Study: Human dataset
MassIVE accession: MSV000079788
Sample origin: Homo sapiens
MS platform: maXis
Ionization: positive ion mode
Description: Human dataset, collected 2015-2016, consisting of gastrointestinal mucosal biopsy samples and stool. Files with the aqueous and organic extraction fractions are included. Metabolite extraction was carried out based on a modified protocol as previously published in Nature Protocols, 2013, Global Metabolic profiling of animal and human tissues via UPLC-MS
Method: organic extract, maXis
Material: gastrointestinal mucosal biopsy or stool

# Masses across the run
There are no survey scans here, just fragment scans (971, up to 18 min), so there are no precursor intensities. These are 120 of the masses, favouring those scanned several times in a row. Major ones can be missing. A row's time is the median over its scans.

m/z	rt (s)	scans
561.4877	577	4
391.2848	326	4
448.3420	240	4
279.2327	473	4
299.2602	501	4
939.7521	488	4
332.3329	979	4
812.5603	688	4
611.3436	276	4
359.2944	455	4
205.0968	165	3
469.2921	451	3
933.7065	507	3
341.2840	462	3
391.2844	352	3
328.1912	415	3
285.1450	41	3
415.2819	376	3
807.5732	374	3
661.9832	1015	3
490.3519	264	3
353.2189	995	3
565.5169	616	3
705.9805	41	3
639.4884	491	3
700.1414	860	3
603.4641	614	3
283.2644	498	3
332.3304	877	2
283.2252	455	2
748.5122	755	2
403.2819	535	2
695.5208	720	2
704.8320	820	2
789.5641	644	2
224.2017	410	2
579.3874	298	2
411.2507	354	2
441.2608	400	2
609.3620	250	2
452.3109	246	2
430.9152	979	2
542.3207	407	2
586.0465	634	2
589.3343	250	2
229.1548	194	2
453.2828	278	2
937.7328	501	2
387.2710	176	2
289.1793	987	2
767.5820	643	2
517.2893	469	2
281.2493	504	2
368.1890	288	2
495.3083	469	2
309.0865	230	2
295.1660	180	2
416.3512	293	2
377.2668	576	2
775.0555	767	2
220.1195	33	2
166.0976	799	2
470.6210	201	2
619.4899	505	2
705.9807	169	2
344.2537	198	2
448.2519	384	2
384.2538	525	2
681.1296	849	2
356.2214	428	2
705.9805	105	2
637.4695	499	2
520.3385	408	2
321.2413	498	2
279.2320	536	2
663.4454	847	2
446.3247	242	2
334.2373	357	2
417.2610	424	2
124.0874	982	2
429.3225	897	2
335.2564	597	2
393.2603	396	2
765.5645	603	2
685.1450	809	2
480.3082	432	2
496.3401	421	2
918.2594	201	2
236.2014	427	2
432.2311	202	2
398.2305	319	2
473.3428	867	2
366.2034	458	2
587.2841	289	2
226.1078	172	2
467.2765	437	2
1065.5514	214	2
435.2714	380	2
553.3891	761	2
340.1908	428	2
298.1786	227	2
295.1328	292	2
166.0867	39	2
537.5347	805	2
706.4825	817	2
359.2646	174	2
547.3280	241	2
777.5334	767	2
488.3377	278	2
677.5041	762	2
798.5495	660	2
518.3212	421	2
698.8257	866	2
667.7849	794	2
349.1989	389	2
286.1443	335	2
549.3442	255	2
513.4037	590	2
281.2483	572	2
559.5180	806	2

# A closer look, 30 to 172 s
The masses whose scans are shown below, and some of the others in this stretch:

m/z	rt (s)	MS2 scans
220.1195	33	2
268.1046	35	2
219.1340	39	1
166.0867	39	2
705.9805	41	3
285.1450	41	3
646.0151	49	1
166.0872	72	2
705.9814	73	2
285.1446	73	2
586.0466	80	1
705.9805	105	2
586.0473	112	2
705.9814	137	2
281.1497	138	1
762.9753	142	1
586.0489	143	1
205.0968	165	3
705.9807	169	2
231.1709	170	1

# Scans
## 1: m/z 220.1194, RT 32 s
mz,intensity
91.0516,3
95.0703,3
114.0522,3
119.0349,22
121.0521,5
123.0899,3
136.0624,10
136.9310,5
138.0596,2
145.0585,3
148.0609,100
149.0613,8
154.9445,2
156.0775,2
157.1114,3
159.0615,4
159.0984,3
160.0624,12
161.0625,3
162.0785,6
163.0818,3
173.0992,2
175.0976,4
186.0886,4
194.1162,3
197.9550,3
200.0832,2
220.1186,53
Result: [M+H]+ of C10H13N5O; best candidate, uncertain: Zeatin, CC(=CCNc1nc[nH]c2ncnc1-2)CO.
Peak assignments: 119.0349: C5H3N4+; 136.0624: C5H6N5+ loss of C5H8O; 148.0609: C6H6N5+ loss of C4H8O; 160.0624: C7H6N5+ loss of C3H8O; 175.0976: C9H11N4+ loss of CH3NO; 220.1186: precursor
Chance of each structure for C10H13N5O [M+H]+: Zeatin, CC(=CCNc1nc[nH]c2ncnc1-2)CO: 0.55; 3-ethyl-1-(7H-purin-6-yl)azetidin-3-ol, CCC1(O)CN(c2ncnc3nc[nH]c23)C1: 0.09; none of these: 0.36

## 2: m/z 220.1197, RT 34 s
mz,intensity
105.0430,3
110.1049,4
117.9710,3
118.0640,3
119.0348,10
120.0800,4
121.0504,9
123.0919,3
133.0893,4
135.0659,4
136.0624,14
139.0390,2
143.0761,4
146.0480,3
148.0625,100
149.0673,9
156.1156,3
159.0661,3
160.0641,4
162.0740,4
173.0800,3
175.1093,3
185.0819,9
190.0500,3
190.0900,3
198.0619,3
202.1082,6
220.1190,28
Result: [M+H]+ of C10H13N5O; best candidate, uncertain: Zeatin, CC(=CCNc1nc[nH]c2ncnc1-2)CO.
Peak assignments: 119.0348: C5H3N4+; 121.0504: C5H5N4+ loss of C5H9NO; 136.0624: C5H6N5+ loss of C5H8O; 185.0819: C10H9N4+ loss of H2O + NH3; 202.1082: C10H12N5+ loss of H2O; 220.1190: precursor
Chance of each structure for C10H13N5O [M+H]+: Zeatin, CC(=CCNc1nc[nH]c2ncnc1-2)CO: 0.55; 3-ethyl-1-(7H-purin-6-yl)azetidin-3-ol, CCC1(O)CN(c2ncnc3nc[nH]c23)C1: 0.09; none of these: 0.36

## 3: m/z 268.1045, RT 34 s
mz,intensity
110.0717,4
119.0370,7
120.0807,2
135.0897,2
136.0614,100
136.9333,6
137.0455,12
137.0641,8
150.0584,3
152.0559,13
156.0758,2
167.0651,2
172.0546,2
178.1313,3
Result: Likely Adenosine, Nc1ncnc2c1ncn2C1OC(CO)C(O)C1O (C10H13N5O4, [M+H]+).
Peak assignments: 110.0717: C5H8N3+; 136.0614: C5H6N5+ protonated adenine; 137.0455: C5H5N4O+; 152.0559: C5H6N5O+
Chance of each structure for C10H13N5O4 [M+H]+: Adenosine, Nc1ncnc2c1ncn2C1OC(CO)C(O)C1O: 0.85; none of these: 0.15

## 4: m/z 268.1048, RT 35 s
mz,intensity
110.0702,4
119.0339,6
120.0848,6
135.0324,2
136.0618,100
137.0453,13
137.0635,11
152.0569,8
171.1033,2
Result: Likely Adenosine, Nc1ncnc2c1ncn2C1OC(CO)C(O)C1O (C10H13N5O4, [M+H]+).
Peak assignments: 136.0618: C5H6N5+ protonated adenine; 137.0453: C5H5N4O+; 152.0569: C5H6N5O+
Chance of each structure for C10H13N5O4 [M+H]+: Adenosine, Nc1ncnc2c1ncn2C1OC(CO)C(O)C1O: 0.87; none of these: 0.13

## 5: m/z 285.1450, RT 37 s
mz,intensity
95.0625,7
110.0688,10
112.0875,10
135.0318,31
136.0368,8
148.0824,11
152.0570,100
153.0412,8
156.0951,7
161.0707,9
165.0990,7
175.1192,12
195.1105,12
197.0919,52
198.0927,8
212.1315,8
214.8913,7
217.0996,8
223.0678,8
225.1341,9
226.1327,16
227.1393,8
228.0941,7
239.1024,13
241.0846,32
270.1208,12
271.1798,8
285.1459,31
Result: Likely Palythene, CC=CNC1=C(OC)C(=NCC(=O)O)CC(O)(CO)C1 (C13H20N2O5, [M+H]+). This scan alone may not settle the call.
Peak assignments: 197.0919: C9H13N2O3+ loss of C4H8O2; 227.1393: C11H19N2O3+ (piece *N=C1CC(O)(CO)CC(NC=CC)=C1OC); 239.1024: C11H15N2O4+ loss of C2H6O; 285.1459: precursor
Chance of each structure for C13H20N2O5 [M+H]+: Palythene, CC=CNC1=C(OC)C(=NCC(=O)O)CC(O)(CO)C1: 0.84; none of these: 0.16

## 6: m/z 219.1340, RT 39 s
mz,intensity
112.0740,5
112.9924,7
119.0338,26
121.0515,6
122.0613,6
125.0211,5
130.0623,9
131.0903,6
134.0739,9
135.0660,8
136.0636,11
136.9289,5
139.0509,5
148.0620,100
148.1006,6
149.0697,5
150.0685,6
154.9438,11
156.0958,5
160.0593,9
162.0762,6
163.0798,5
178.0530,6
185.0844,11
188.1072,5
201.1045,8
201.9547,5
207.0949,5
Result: Formula candidates: C9H19N2O4+, score 0.24.

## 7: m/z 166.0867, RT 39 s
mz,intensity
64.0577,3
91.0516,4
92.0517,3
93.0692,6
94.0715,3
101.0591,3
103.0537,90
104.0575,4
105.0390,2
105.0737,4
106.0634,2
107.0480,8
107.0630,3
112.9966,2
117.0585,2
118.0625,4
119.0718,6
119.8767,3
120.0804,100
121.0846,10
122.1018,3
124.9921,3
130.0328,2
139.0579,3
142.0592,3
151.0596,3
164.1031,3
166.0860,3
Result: Ion C9H12NO2+, likely [M+H]+ of C9H11NO2; structure open. This scan alone may not settle the call.
Peak assignments: 93.0692: C7H9+ loss of C2H3NO2; 103.0537: C8H7+ loss of CH5NO2; 107.0480: C7H7O+ loss of C2H5NO; 120.0804: C8H10N+ loss of CH2O2; 166.0860: precursor

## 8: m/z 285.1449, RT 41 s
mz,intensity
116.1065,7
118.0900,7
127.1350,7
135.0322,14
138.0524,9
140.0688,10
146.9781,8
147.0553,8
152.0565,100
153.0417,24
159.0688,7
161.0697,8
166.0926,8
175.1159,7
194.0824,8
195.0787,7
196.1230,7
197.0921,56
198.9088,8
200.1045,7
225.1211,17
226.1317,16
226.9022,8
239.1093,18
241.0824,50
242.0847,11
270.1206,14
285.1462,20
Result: Likely Palythene, CC=CNC1=C(OC)C(=NCC(=O)O)CC(O)(CO)C1 (C13H20N2O5, [M+H]+). This scan alone may not settle the call.
Peak assignments: 116.1065: C6H14NO+; 147.0553: C8H7N2O+; 194.0824: C10H12NO3+ loss of C3H9NO2; 197.0921: C9H13N2O3+ loss of C4H8O2; 225.1211: C11H17N2O3+ (piece *N=C1CC(O)(CO)CC(NC=CC)=C1OC); 241.0824: C10H13N2O5+ loss of C3H8; 285.1462: precursor
Chance of each structure for C13H20N2O5 [M+H]+: Palythene, CC=CNC1=C(OC)C(=NCC(=O)O)CC(O)(CO)C1: 0.80; none of these: 0.20

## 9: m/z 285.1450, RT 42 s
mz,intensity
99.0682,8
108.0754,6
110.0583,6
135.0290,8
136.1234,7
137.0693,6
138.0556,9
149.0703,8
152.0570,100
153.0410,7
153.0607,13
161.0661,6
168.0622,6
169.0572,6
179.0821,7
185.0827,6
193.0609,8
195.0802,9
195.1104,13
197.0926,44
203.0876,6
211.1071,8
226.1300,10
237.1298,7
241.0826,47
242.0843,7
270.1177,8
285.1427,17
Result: Likely Palythene, CC=CNC1=C(OC)C(=NCC(=O)O)CC(O)(CO)C1 (C13H20N2O5, [M+H]+). Class: Carboxylic acids and derivatives. This scan alone may not settle the call.
Peak assignments: 135.0290: C4H7O5+; 137.0693: C7H9N2O+; 138.0556: C7H8NO2+; 149.0703: C8H9N2O+; 179.0821: C9H11N2O2+; 197.0926: C9H13N2O3+ loss of C4H8O2; 211.1071: C10H15N2O3+ loss of C3H6O2; 241.0826: C10H13N2O5+ loss of C3H8; 285.1427: precursor
Chance of each structure for C13H20N2O5 [M+H]+: Palythene, CC=CNC1=C(OC)C(=NCC(=O)O)CC(O)(CO)C1: 0.80; none of these: 0.20

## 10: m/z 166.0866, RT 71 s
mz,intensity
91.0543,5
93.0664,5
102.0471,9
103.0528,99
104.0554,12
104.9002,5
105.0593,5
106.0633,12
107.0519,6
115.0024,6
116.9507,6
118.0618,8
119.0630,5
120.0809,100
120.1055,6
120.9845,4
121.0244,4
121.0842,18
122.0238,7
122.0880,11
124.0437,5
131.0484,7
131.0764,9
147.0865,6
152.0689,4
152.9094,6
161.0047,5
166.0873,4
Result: Ion C9H12NO2+, likely [M+H]+ of C9H11NO2; structure open.
Peak assignments: 91.0543: C7H7+ loss of C2H5NO2; 103.0528: C8H7+ loss of CH5NO2; 120.0809: C8H10N+ loss of CH2O2; 122.0238: C6H4NO2+ loss of C3H8; 131.0484: C9H7O+ loss of H2O + NH3; 152.0689: C8H10NO2+ loss of CH2; 166.0873: precursor
Chance of each structure for C9H11NO2 [M+H]+: Phenylalanine, NC(Cc1ccccc1)C(=O)O: 0.11; none of these: 0.89

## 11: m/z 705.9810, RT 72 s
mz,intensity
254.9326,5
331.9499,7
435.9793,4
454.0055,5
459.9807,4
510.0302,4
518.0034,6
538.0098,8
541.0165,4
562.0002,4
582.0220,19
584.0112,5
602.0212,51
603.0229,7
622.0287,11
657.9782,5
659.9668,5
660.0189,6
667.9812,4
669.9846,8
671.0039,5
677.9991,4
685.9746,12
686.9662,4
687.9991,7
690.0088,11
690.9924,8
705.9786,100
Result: Mass differences fit HF to 685.9746, CH4S to 657.9782.

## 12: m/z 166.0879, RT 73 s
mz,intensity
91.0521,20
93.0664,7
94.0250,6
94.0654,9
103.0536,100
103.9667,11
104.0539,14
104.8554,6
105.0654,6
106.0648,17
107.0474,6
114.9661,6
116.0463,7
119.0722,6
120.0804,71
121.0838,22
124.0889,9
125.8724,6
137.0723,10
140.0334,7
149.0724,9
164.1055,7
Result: Ion C9H12NO2+, likely [M+H]+ of C9H11NO2; structure open. This scan alone may not settle the call.
Peak assignments: 94.0654: C6H8N+ loss of C3H4O2; 103.0536: C8H7+ loss of CH5NO2; 106.0648: C7H8N+ loss of C2H4O2; 120.0804: C8H10N+ loss of CH2O2

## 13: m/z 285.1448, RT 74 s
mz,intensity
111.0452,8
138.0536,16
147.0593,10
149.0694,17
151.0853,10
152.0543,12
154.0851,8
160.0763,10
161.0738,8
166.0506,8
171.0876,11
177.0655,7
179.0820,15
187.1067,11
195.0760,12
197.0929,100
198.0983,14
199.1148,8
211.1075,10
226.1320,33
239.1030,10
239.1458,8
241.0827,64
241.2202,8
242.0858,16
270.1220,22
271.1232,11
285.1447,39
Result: [M+H]+ of C13H20N2O5; probably Palythene, CC=CNC1=C(OC)C(=NCC(=O)O)CC(O)(CO)C1 or a near isomer.
Peak assignments: 111.0452: C6H7O2+; 138.0536: C7H8NO2+; 149.0694: C8H9N2O+; 151.0853: C8H11N2O+; 152.0543: C4H10NO5+; 154.0851: C8H12NO2+; 160.0763: C10H10NO+; 166.0506: C8H8NO3+; 179.0820: C9H11N2O2+; 187.1067: C8H15N2O3+ loss of C5H6O2; 195.0760: C9H11N2O3+ loss of C4H10O2; 197.0929: C9H13N2O3+ loss of C4H8O2; 211.1075: C10H15N2O3+ loss of C3H6O2; 239.1030: C11H15N2O4+ loss of C2H6O; 241.0827: C10H13N2O5+ loss of C3H8; 285.1447: precursor
Chance of each structure for C13H20N2O5 [M+H]+: Palythene, CC=CNC1=C(OC)C(=NCC(=O)O)CC(O)(CO)C1: 0.42; none of these: 0.58

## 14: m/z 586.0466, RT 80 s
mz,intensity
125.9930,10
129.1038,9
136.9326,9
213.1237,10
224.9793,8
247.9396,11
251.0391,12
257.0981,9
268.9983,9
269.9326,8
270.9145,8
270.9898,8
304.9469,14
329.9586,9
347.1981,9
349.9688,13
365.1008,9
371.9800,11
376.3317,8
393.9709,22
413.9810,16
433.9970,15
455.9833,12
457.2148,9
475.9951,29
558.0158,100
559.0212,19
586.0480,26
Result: Mass differences fit C2H4 to 558.0158. Formula candidates: C15H23N3NaO16P2+, score 0.09.

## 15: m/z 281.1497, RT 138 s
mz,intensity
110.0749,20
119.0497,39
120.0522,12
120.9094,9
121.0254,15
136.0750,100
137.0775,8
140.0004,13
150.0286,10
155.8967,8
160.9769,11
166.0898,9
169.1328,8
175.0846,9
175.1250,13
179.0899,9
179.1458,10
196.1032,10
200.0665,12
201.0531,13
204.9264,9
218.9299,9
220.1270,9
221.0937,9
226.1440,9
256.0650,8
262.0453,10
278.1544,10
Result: Ion formula probably C14H21N2O4+.
Peak assignments: 119.0497: C8H7O+; 121.0254: C2H5N2O4+; 136.0750: C8H10NO+; 169.1328: C9H17N2O+; 226.1440: C12H20NO3+ loss of C2HNO

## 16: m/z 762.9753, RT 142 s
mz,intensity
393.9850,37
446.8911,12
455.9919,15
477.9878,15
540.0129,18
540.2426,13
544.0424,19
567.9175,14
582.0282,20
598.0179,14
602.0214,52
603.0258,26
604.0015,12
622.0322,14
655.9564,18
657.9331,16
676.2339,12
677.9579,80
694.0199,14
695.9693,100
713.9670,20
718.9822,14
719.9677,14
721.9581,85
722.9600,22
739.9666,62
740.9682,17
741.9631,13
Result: Mass differences fit HNCO to 719.9677, CO2 to 718.9822.

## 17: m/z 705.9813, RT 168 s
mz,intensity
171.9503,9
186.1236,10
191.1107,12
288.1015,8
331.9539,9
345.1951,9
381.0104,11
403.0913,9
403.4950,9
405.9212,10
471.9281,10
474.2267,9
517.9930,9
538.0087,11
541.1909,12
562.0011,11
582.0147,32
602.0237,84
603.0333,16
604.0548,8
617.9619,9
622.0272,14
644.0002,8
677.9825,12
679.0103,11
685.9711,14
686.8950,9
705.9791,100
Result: Mass differences fit HF to 685.9711, CO to 677.9825.

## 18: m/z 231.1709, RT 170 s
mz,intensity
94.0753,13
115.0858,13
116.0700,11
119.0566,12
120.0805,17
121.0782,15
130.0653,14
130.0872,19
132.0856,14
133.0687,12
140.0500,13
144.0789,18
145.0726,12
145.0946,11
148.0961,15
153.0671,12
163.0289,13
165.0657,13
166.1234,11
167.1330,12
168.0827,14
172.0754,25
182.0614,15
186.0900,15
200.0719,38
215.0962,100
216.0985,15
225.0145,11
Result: Low-mass fragments fit 148.0961 C6H14NO3+, 130.0872 C6H12NO2+, 116.0700 C5H10NO2+, 115.0858 C5H11N2O+.

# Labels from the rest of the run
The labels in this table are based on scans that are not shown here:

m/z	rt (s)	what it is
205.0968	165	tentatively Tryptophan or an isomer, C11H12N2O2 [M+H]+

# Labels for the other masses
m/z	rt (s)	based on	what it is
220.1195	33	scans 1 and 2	tentatively Zeatin, C10H13N5O [M+H]+
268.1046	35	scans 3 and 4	likely Adenosine, C10H13N5O4 [M+H]+
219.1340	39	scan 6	unknown
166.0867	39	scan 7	probably C9H11NO2 [M+H]+
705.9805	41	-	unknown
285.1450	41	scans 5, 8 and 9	likely Palythene, C13H20N2O5 [M+H]+
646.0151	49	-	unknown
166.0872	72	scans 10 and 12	probably C9H11NO2 [M+H]+
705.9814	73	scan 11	unknown
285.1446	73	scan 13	likely Palythene or an isomer, C13H20N2O5 [M+H]+
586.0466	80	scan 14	unknown
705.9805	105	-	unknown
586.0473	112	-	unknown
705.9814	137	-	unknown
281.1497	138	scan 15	tentatively C14H21N2O4+
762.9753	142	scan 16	unknown
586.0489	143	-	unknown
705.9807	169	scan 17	unknown
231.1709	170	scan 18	unknown